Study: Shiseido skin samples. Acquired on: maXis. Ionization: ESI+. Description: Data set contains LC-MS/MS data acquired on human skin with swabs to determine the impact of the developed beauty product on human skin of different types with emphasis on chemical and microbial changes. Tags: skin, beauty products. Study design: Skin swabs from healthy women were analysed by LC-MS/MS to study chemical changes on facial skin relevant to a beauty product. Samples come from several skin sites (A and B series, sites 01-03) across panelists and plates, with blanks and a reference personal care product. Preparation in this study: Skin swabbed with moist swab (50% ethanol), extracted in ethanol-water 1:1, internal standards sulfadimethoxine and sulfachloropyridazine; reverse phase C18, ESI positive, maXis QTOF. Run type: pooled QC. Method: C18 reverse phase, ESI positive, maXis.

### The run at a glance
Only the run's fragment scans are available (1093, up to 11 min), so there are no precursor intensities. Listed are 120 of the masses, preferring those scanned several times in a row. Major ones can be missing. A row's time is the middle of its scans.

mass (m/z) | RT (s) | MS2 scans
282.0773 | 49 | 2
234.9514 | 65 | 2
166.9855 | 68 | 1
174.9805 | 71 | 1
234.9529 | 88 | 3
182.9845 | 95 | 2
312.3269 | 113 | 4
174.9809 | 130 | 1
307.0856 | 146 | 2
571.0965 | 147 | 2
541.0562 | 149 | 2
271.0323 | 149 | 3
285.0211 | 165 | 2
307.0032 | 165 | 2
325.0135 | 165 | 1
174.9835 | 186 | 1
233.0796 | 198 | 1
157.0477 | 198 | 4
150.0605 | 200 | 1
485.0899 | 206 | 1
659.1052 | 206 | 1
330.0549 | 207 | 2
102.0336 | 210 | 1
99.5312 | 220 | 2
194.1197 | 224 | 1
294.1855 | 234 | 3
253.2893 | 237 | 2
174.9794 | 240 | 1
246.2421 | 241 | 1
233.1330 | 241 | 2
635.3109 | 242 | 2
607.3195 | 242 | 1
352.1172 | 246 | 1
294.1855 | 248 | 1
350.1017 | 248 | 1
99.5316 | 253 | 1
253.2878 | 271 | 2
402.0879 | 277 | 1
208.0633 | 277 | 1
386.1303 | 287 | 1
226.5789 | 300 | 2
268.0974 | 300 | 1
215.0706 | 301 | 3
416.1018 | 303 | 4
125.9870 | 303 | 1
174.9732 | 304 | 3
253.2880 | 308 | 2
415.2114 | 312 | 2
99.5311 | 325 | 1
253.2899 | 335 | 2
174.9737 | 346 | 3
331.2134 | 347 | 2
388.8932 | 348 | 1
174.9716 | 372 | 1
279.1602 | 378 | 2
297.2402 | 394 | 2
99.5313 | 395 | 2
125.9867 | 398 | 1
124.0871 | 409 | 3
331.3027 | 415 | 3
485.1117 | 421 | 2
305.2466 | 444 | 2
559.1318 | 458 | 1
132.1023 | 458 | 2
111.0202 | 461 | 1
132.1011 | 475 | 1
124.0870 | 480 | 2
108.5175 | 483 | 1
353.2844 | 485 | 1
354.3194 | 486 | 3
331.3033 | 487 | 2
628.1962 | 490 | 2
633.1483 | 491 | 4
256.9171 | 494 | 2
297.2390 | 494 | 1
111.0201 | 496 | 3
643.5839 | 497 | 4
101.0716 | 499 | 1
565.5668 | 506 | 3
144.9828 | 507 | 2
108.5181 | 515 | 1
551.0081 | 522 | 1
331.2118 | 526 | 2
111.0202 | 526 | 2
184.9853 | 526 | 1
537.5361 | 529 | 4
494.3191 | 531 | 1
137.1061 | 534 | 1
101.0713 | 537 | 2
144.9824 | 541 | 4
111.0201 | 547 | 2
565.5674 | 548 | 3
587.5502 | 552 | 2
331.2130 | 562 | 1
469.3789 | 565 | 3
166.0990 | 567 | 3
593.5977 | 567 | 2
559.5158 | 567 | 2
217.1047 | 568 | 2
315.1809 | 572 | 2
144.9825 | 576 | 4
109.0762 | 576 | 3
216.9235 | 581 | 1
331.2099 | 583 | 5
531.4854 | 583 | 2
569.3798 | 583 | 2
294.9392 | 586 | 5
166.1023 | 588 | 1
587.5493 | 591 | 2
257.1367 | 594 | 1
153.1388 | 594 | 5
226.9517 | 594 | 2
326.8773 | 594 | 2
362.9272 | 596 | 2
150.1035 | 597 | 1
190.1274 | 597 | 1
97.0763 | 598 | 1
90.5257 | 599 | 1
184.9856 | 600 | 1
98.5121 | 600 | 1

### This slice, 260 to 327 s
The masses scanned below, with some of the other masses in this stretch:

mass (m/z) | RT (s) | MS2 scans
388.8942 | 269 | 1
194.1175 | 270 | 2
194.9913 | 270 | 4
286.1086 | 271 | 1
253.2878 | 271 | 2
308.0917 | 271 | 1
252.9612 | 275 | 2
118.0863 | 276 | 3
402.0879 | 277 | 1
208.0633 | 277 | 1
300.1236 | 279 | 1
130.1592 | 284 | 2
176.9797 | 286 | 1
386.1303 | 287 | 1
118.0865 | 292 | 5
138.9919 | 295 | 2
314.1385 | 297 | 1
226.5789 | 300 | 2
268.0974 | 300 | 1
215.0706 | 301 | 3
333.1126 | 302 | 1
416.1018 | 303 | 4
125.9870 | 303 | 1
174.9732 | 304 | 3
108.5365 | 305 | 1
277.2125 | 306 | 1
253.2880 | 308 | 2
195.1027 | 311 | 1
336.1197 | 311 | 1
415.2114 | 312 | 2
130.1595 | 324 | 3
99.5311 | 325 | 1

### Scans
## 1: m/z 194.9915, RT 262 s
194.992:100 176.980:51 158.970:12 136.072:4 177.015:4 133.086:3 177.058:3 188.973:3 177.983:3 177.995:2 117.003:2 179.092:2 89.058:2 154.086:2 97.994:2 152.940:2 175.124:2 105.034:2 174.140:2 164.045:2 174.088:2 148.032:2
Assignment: Reads as inorganic or metal-containing ion. (p = 0.80)

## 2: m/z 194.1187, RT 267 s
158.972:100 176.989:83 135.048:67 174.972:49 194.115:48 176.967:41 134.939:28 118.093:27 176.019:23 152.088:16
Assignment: Reads as inorganic or metal-containing ion. This scan alone may not settle the call. (p = 0.77)

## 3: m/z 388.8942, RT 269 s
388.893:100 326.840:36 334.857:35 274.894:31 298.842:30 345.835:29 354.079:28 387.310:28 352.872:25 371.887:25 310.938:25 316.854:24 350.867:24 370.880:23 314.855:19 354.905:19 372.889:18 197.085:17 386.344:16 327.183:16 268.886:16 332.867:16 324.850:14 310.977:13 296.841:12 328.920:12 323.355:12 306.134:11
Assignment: Losses from the precursor: H2O to 370.880, H2S to 354.905, 2 H2O to 352.872.

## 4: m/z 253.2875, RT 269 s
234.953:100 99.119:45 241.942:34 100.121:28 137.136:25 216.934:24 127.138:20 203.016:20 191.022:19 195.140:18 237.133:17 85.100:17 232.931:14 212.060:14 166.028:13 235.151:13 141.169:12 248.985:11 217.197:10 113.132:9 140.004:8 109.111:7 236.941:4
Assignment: Tentative composition C18H37+. This scan alone may not settle the call. Much of the strong signal is not assigned to this ion.

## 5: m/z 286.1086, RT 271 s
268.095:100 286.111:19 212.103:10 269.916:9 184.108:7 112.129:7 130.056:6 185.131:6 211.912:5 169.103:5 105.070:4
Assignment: [M+H]+ of C16H15NO4, probably Coumarin 343, O=C(O)c1cc2cc3c4c(c2oc1=O)CCCN4CCC3. (p = 0.80). Class: Coumarins and derivatives.
Annotated peaks:
- 286.111 precursor
- 268.095 C16H14NO3+ loss of H2O
- 169.103 C13H13+ loss of C3H3NO4
- 105.070 C8H9+ loss of C8H7NO4
Chance of each structure for C16H15NO4 [M+H]+:
- Coumarin 343, O=C(O)c1cc2cc3c4c(c2oc1=O)CCCN4CCC3, p=80%
- none of these, p=20%

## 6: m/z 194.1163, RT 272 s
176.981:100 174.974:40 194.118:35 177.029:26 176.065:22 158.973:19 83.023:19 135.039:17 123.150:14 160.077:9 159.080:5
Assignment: Tentative composition C11H16NO2+. This scan alone may not settle the call. Much of the strong signal is not assigned to this ion.

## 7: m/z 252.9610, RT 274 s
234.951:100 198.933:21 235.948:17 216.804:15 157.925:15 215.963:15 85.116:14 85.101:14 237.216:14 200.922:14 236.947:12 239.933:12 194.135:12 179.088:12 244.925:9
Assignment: Reads as inorganic or metal-containing ion. This scan alone may not settle the call. (p = 0.75)

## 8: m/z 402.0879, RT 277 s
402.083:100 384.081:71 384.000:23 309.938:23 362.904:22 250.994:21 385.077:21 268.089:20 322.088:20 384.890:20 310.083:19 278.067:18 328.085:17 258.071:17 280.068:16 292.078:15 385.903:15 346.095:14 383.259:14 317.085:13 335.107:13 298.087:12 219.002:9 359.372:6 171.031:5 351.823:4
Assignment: Losses from the precursor: H2O to 384.081, C2H2O3 to 328.085.

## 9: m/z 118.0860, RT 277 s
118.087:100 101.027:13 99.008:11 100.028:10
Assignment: Tentative composition C5H12NO2+.

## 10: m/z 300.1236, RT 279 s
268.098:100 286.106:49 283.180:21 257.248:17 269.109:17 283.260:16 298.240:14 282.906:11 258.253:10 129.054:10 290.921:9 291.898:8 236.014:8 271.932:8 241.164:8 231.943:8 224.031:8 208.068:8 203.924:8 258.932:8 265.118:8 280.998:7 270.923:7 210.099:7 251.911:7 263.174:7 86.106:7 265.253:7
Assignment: Tentative composition C17H18NO4+. (p = 0.76).
Annotated peaks:
- 286.106 C16H16NO4+ loss of CH2
- 268.098 C16H14NO3+ loss of CH4O
- 129.054 C6H9O3+ loss of C11H9NO

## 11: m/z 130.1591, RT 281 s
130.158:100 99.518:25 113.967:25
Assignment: Tentative composition C8H20N+. This scan alone may not settle the call.

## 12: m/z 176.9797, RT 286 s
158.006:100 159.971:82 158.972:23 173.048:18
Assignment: Reads as inorganic or metal-containing ion. This scan alone may not settle the call. (p = 0.73)

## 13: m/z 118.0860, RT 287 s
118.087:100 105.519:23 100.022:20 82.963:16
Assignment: Tentative composition C5H12NO2+. This scan alone may not settle the call.

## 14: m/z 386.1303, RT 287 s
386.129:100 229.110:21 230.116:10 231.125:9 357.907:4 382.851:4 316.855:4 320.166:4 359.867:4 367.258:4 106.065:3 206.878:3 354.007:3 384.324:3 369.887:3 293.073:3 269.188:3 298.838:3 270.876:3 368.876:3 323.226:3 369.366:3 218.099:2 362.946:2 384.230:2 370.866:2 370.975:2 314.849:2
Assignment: Tentative composition C18H20N5O3S+. This scan alone may not settle the call.

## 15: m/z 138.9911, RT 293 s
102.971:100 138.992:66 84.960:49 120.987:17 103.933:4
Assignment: Reads as calcium adduct ion (CaCH7O5+). (p = 0.79)

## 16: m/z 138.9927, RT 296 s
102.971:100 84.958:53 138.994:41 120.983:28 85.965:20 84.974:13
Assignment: Reads as calcium adduct ion (CaCH7O5+). (p = 0.79)

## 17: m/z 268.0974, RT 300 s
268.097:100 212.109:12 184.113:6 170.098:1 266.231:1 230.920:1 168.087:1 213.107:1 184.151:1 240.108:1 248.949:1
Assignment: Tentative composition C16H14NO3+. (p = 0.86). Class: Coumarins and derivatives. Possibly formed in the source.
Annotated peaks:
- 268.097 precursor
- 212.109 C14H14NO+ loss of C2O2
- 184.113 C13H14N+ loss of C3O3
- 170.098 C12H12N+ loss of C4H2O3

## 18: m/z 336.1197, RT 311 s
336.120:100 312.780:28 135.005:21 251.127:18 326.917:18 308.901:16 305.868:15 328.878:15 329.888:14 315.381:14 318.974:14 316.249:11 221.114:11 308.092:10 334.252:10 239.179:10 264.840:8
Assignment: Tentative composition C18H19NNaO4+. This ion alone may not settle the call.

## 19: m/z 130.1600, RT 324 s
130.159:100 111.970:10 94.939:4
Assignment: Tentative composition C8H20N+. This scan alone may not settle the call.

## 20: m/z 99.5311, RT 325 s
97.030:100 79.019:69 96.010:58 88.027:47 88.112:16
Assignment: Not annotated.

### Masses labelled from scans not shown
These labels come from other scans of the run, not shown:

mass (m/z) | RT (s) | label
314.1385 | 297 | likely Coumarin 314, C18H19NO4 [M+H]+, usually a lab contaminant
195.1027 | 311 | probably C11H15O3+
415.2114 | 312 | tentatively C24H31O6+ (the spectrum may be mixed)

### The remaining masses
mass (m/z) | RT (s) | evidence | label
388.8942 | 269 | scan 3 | unknown
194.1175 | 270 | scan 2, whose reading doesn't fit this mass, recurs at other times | unknown (perhaps background, or a peak's tail)
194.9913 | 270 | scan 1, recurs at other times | probably an inorganic or metal-containing ion (perhaps background, or a peak's tail)
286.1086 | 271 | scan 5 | likely Coumarin 343, C16H15NO4 [M+H]+, usually a lab contaminant
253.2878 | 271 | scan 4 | tentatively C18H37+ (the spectrum may be mixed)
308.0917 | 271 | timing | probably [M+Na]+ of the molecule that gives 286.1086 (likely Coumarin 343), usually a lab contaminant
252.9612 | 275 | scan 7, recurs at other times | probably an inorganic or metal-containing ion (perhaps background, or a peak's tail)
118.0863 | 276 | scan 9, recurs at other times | tentatively C5H12NO2+ (perhaps background, or a peak's tail)
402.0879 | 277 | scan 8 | unknown
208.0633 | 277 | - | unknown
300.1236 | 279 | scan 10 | tentatively C17H18NO4+
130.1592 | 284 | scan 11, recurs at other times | tentatively C8H20N+ (perhaps background, or a peak's tail)
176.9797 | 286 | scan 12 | probably an inorganic or metal-containing ion
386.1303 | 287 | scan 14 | tentatively C18H20N5O3S+
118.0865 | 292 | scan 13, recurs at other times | tentatively C5H12NO2+ (perhaps background, or a peak's tail)
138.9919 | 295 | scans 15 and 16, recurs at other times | probably a calcium adduct ion (perhaps background, or a peak's tail)
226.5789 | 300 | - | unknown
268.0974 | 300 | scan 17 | tentatively C16H14NO3+
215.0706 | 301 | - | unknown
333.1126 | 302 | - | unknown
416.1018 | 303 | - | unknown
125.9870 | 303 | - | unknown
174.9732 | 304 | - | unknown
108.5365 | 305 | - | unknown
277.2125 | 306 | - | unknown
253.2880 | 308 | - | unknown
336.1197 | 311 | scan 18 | tentatively C18H19NNaO4+
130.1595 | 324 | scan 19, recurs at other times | tentatively C8H20N+ (perhaps background, or a peak's tail)
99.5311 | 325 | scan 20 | unknown

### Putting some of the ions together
- At 271 s, 2 masses probably come from one molecule, likely Coumarin 343 (C16H15NO4), usually a lab contaminant: 286.1086 [M+H]+ and 308.0917 [M+Na]+.